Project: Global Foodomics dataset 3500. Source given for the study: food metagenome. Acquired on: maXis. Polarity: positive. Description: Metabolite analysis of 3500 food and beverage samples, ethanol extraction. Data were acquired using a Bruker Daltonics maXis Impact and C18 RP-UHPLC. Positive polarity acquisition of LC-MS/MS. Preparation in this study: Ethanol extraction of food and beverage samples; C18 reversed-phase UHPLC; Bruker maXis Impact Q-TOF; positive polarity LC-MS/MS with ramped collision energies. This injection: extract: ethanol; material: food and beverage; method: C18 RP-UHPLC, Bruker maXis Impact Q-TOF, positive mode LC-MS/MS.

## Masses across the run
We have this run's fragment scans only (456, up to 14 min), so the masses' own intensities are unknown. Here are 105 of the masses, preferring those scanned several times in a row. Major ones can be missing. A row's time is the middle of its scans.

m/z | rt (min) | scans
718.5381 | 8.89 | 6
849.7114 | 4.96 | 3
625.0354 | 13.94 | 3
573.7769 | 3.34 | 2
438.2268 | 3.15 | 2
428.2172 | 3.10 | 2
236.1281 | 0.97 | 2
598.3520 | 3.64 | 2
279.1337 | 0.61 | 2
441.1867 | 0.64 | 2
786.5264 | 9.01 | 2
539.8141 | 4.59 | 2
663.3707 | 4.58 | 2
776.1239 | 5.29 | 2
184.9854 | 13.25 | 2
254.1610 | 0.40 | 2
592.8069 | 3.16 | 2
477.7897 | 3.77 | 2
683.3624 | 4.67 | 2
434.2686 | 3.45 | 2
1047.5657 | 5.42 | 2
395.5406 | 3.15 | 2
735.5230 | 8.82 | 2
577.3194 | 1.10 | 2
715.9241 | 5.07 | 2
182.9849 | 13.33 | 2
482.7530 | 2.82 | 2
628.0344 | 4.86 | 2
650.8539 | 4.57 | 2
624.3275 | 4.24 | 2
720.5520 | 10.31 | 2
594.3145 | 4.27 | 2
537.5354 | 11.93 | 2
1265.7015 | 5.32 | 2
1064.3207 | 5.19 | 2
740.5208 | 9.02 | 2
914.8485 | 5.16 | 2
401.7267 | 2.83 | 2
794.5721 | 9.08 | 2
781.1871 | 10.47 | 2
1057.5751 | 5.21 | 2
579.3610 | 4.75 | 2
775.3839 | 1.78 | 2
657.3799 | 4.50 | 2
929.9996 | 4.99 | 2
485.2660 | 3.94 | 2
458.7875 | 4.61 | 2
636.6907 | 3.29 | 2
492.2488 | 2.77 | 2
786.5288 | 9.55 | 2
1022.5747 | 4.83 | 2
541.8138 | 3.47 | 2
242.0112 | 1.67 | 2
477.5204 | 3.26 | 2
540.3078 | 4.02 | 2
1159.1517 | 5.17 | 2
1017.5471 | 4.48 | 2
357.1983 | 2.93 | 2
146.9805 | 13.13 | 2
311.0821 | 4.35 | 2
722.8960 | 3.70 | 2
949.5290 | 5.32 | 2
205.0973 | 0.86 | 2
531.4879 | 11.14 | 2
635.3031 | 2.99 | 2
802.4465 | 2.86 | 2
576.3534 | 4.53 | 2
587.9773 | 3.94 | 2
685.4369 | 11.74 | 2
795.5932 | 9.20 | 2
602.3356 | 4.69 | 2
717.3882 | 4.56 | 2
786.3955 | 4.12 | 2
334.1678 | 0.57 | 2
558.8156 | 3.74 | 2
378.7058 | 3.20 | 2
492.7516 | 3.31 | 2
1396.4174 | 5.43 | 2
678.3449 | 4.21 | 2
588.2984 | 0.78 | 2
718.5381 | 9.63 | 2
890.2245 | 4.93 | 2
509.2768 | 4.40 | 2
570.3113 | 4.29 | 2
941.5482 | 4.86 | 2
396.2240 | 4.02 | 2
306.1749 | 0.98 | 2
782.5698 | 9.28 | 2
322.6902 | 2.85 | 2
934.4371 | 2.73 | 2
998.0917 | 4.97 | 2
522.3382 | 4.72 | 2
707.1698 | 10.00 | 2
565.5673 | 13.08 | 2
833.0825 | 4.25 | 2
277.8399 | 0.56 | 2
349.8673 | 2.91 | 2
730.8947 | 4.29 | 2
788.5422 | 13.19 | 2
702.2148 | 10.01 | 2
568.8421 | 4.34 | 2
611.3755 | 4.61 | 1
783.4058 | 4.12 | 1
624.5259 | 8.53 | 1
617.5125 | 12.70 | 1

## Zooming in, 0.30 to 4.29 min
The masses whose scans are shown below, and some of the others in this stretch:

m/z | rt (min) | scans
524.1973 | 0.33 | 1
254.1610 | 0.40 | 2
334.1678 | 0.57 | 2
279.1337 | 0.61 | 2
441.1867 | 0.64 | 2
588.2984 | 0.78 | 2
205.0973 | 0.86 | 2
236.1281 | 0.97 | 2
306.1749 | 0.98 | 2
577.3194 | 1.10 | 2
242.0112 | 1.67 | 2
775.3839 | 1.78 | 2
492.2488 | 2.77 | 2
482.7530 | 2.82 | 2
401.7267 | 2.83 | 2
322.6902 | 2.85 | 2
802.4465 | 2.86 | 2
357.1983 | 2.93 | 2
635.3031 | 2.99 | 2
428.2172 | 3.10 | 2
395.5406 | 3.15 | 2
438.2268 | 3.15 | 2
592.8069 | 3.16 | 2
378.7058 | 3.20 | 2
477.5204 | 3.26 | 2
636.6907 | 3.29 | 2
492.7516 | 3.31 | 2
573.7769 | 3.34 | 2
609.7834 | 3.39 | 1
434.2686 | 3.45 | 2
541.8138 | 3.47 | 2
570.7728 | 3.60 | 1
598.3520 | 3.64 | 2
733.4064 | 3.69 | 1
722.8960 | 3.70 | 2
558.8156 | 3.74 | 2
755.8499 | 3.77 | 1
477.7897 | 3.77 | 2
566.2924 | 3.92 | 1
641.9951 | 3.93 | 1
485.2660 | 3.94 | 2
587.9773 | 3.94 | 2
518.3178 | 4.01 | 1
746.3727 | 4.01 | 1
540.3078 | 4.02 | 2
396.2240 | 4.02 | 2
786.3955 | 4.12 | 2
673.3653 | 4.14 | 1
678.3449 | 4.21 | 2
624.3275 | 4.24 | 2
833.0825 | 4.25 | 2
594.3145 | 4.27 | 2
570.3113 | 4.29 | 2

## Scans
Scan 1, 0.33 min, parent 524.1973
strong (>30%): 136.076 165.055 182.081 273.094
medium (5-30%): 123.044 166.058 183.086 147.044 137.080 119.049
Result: Best ion formula, uncertain: C21H34NO14+. Another ion of the same compound would help confirm this. Estimated probability 0.63.
Annotated peaks: 182.081: C9H12NO3+ | 165.055: C9H9O3+ | 147.044: C9H7O2+ | 136.076: C8H10NO+ | 123.044: C7H7O2+ | 119.049: C8H7O+

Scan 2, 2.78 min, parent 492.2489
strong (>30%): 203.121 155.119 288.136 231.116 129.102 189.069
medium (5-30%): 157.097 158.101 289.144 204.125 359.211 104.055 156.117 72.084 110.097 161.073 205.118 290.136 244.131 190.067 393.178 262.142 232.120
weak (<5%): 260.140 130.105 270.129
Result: Likely formula C20H37N5O7S ([M+H]+, ion C20H38N5O7S+). Estimated probability 0.99. Class: Polypeptides.
Annotated peaks: 359.211: C16H31N4O3S+ (loss of C4H7NO4) | 289.144: C17H21O4+ | 260.140: C14H18N3O2+ | 231.116: C10H19N2O2S+ | 205.118: C8H17N2O4+ | 203.121: C9H19N2OS+ | 157.097: C7H13N2O2+ | 155.119: C8H15N2O+ | 129.102: C6H13N2O+ | 110.097: C7H12N+
Ranked candidates for C20H37N5O7S [M+H]+: CSCCC(NC(=O)C(N)C(C)C)C(=O)NCC(=O)NC(C(=O)NC(CO)C(=O)O)C(C)C (in silico), p=0.15 | other, p=0.85

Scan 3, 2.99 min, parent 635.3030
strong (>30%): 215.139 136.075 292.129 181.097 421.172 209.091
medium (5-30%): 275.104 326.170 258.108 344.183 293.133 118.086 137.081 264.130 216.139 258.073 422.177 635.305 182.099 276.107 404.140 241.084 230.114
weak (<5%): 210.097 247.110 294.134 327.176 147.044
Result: Likely formula C29H42N6O10 ([M+H]+, ion C29H43N6O10+). Estimated probability 0.97.
Annotated peaks: 635.305: C29H43N6O10+ (precursor) | 421.172: C19H25N4O7+ | 404.140: C14H22N5O9+ | 344.183: C15H26N3O6+ | 326.170: C15H24N3O5+ | 292.129: C14H18N3O4+ | 264.130: C8H18N5O5+ | 258.108: C10H16N3O5+ | 258.073: C9H12N3O6+ | 230.114: C9H16N3O4+ | 216.139: C14H18NO+ | 215.139: C10H19N2O3+ | 181.097: C9H13N2O2+ | 147.044: C9H7O2+ | 136.075: C8H10NO+ | 118.086: C5H12NO2+
Ranked candidates for C29H42N6O10 [M+H]+: CC(C)C(NC(=O)C1CCCN1C(=O)C(CCC(=O)O)NC(=O)C(CCC(N)=O)NC(=O)C(N)Cc1ccc(O)cc1)C(=O)O (in silico), p=0.23 | other, p=0.77

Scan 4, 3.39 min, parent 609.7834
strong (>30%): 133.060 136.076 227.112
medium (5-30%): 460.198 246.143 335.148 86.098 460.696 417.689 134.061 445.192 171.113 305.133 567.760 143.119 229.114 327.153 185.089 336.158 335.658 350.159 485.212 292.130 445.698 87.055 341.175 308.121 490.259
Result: Small ions: 143.119 C7H15N2O+, 87.055 C3H7N2O+.

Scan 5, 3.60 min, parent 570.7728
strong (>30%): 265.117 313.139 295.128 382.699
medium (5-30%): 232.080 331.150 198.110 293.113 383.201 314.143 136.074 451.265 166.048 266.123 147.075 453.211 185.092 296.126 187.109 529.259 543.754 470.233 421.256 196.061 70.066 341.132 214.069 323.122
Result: Unknown.

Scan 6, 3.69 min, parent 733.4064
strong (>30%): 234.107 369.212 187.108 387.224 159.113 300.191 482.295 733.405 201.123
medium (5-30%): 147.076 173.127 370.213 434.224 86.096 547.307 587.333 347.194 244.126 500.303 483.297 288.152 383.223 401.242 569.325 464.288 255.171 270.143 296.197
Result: Likely formula C31H56N8O12 ([M+H]+, ion C31H57N8O12+). Estimated probability 0.98.
Annotated peaks: 733.405: C31H57N8O12+ (precursor) | 587.333: C28H43N8O6+ | 569.325: C21H45N8O10+ (loss of C10H12O2) | 300.191: C14H26N3O4+ | 296.197: C15H26N3O3+ | 288.152: C7H22N5O7+ | 255.171: C13H23N2O3+ | 244.126: C5H18N5O6+ | 201.123: C9H17N2O3+ | 187.108: C8H15N2O3+ | 159.113: C7H15N2O2+ | 86.096: C5H12N+
Ranked candidates for C31H56N8O12 [M+H]+: CC(C)CC(NC(=O)C(CO)NC(=O)C(CC(C)C)NC(=O)C(NC(=O)C(N)CO)C(C)C)C(=O)NC(CO)C(=O)NC(CCC(N)=O)C(=O)O, p=0.18 | other, p=0.82

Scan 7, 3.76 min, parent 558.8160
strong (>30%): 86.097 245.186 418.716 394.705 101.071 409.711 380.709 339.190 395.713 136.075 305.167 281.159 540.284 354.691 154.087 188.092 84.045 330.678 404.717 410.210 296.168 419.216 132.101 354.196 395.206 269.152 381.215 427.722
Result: Small ions: 154.087 C8H12NO2+, 101.071 C4H9N2O+, 86.097 C5H12N+, 84.045 C4H6NO+. Often a marker: 86.097 (leucine or isoleucine immonium), 84.045 (glutamate or glutamine fragment); isomers are possible.

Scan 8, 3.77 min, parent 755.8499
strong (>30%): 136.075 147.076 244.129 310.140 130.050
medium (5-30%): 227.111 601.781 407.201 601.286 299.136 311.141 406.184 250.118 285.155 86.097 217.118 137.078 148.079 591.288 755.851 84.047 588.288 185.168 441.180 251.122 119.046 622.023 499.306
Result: Small ions: 147.076 C5H11N2O3+, 130.050 C5H8NO3+, 86.097 C5H12N+.

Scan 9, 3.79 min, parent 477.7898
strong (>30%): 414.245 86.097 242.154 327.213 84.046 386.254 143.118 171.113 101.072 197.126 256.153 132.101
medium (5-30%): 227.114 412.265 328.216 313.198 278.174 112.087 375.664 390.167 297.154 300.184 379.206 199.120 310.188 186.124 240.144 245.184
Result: Small ions: 112.087 C5H10N3+, 101.072 C4H9N2O+, 86.097 C5H12N+. Often a marker: 86.097 (leucine or isoleucine immonium); isomers are possible.

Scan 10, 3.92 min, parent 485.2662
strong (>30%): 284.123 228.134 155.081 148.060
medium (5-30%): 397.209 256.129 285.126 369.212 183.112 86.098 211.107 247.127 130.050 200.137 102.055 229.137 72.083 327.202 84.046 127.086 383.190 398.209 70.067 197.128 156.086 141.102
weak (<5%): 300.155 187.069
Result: Small ions: 130.050 C5H8NO3+, 102.055 C4H8NO2+.

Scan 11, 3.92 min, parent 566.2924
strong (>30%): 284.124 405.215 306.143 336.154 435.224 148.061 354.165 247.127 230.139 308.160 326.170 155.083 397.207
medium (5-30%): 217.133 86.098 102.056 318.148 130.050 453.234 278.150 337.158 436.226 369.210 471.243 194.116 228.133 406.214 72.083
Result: Best ion formula, uncertain: C28H37N8O5+. The selected precursor is its M+1 isotope peak. Estimated probability 0.51.

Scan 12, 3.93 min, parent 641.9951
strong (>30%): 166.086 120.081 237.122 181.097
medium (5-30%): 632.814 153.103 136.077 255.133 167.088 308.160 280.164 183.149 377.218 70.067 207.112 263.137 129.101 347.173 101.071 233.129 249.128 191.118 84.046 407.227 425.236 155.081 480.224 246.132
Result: Small ions: 153.103 C8H13N2O+, 120.081 C8H10N+, 101.071 C4H9N2O+. Often a marker: 120.081 (phenylalanine immonium); isomers are possible.

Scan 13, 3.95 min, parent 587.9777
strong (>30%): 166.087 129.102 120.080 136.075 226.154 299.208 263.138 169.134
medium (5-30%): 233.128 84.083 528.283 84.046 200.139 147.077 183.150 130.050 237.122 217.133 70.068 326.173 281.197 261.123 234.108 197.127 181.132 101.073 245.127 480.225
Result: Small ions: 169.134 C9H17N2O+, 130.050 C5H8NO3+, 120.080 C8H10N+. Often a marker: 120.080 (phenylalanine immonium); isomers are possible.

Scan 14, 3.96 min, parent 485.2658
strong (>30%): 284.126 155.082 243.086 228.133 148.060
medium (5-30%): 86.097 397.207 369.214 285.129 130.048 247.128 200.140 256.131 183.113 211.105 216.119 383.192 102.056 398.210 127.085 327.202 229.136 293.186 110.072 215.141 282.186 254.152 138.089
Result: Small ions: 155.082 C7H11N2O2+, 86.097 C5H12N+. Often a marker: 86.097 (leucine or isoleucine immonium); isomers are possible.

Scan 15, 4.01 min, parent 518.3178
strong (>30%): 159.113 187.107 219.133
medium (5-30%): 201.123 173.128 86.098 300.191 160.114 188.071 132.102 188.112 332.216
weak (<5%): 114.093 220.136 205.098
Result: Likely formula C23H43N5O8 ([M+H]+, ion C23H44N5O8+). Estimated probability 0.98.
Annotated peaks: 300.191: C14H26N3O4+ | 219.133: C9H19N2O4+ | 205.098: C11H13N2O2+ | 201.123: C9H17N2O3+ | 188.071: C11H10NO2+ | 187.107: C8H15N2O3+ | 173.128: C8H17N2O2+ | 159.113: C7H15N2O2+ | 132.102: C6H14NO2+

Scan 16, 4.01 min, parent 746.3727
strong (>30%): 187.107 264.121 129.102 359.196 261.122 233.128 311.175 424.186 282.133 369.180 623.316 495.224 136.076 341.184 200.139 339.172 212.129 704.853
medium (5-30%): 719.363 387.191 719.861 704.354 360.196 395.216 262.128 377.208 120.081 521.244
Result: Losses from the precursor: HCN to 719.363. Small ions: 136.076 C8H10NO+, 120.081 C8H10N+. Often a marker: 136.076 (tyrosine immonium), 120.081 (phenylalanine immonium); isomers are possible. Ranked ion formulas (unconfirmed): C34H56N3O15+, score 0.08.

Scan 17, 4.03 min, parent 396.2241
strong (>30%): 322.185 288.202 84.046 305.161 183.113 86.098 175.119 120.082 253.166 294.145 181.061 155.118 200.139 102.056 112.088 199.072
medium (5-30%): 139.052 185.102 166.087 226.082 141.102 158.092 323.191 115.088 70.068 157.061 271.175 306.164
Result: Losses from the precursor: C3H9NO2 to 305.161. Small ions: 166.087 C9H12NO2+, 157.061 C6H9N2O3+, 120.082 C8H10N+, 102.056 C4H8NO2+. Often a marker: 120.082 (phenylalanine immonium); isomers are possible.

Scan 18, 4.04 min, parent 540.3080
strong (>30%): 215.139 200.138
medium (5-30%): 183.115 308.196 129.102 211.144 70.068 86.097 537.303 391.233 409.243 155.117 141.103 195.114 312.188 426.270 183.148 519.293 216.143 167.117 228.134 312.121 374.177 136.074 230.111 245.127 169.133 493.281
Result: Small ions: 141.103 C7H13N2O+, 86.097 C5H12N+. Often a marker: 86.097 (leucine or isoleucine immonium); isomers are possible.

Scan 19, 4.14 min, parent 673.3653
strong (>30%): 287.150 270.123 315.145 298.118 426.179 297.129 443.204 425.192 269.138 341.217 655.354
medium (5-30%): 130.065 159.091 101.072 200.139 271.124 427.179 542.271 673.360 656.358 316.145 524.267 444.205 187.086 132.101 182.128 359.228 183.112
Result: Likely formula C32H48N8O8 ([M+H]+, ion C32H49N8O8+). Estimated probability 0.90.
Annotated peaks: 673.360: C32H49N8O8+ (precursor) | 655.354: C32H47N8O7+ (loss of H2O) | 542.271: C26H36N7O6+ (loss of C6H13NO2) | 443.204: C21H27N6O5+ | 426.179: C21H24N5O5+ | 298.118: C16H16N3O3+ | 269.138: C14H21O5+ | 200.139: C9H18N3O2+ | 182.128: C7H14N6+• | 159.091: C10H11N2+ | 132.101: C6H14NO2+ | 130.065: C9H8N+ | 101.072: C4H9N2O+
Ranked candidates for C32H48N8O8 [M+H]+: CC(C)CC(NC(=O)C(NC(=O)C(CCC(N)=O)NC(=O)C(Cc1c[nH]c2ccccc12)NC(=O)C(N)CCC(N)=O)C(C)C)C(=O)O (in silico), p=0.12 | other, p=0.88

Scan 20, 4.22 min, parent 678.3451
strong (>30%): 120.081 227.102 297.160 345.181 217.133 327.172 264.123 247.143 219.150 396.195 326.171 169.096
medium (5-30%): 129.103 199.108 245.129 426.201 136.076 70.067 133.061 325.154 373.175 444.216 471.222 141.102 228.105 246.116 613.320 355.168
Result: Best ion formula, uncertain: C31H48N7O10+. This spectrum alone may not be enough to confirm it. Estimated probability 0.63.
Annotated peaks: 613.320: C27H45N6O10+ (loss of C4H3N) | 345.181: C19H25N2O4+ | 327.172: C19H23N2O3+ | 297.160: C18H21N2O2+ | 245.129: C14H17N2O2+ | 227.102: C10H15N2O4+ | 219.150: C13H19N2O+ | 217.133: C13H17N2O+ | 199.108: C9H15N2O3+ | 169.096: C6H11N5O+• | 141.102: C7H13N2O+ | 136.076: C8H10NO+ | 133.061: C4H9N2O3+ | 129.103: C6H13N2O+ | 120.081: C8H10N+
Ranked candidates for C31H47N7O10 [M+H]+: CC(NC(=O)C1CCCN1C(=O)C(CO)NC(=O)C(NC(=O)CN)C(C)C)C(=O)NC(C(=O)NC(Cc1ccccc1)C(=O)O)C(C)O (in silico), p=0.10 | other, p=0.90

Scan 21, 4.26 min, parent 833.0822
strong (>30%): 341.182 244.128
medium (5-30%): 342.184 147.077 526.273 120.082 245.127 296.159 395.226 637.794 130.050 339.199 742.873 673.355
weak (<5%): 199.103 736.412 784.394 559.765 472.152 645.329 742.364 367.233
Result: Small ions: 147.077 C5H11N2O3+, 130.050 C5H8NO3+.

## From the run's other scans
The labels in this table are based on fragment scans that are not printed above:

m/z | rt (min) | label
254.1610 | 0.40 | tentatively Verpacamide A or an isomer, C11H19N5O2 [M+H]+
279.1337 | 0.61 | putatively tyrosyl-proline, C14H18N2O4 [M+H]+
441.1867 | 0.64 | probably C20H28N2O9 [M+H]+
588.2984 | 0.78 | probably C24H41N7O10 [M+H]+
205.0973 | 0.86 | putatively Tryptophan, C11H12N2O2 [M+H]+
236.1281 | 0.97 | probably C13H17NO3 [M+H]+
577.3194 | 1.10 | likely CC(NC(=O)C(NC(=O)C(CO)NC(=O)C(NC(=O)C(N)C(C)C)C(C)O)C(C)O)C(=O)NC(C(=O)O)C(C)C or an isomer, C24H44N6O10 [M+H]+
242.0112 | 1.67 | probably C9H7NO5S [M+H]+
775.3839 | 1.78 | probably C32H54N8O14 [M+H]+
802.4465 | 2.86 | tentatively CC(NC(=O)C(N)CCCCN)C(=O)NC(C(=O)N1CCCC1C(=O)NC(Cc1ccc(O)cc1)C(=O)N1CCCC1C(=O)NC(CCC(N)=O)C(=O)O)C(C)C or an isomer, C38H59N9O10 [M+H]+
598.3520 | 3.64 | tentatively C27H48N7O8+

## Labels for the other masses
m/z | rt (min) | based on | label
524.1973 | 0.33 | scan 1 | tentatively C21H34NO14+
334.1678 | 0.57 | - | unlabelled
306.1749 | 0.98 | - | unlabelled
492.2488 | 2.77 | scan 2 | probably C20H37N5O7S [M+H]+
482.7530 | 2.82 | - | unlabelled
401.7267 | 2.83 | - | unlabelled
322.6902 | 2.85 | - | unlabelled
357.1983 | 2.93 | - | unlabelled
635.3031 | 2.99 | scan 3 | probably C29H42N6O10 [M+H]+
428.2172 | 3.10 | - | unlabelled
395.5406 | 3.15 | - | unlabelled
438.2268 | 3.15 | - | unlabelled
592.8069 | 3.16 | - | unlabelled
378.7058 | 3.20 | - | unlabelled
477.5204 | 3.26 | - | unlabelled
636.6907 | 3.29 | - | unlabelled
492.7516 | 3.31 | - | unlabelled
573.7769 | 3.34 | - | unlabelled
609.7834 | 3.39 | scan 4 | unlabelled
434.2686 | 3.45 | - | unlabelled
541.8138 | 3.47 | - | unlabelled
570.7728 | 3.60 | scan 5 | unlabelled
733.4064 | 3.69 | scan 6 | probably C31H56N8O12 [M+H]+
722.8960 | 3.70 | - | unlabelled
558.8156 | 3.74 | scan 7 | unlabelled
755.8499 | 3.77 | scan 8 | unlabelled
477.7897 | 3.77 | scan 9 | unlabelled
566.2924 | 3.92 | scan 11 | perhaps an isotope peak of C28H37N8O5+
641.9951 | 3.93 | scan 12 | unlabelled
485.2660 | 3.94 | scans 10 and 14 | unlabelled
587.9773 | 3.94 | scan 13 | unlabelled
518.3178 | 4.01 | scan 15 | probably C23H43N5O8 [M+H]+
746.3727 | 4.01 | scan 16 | unlabelled
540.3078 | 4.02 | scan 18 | unlabelled
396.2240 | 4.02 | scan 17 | unlabelled
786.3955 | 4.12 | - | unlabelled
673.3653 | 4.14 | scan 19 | probably C32H48N8O8 [M+H]+
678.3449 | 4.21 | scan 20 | tentatively C31H48N7O10+
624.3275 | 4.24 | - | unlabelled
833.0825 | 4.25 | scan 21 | unlabelled
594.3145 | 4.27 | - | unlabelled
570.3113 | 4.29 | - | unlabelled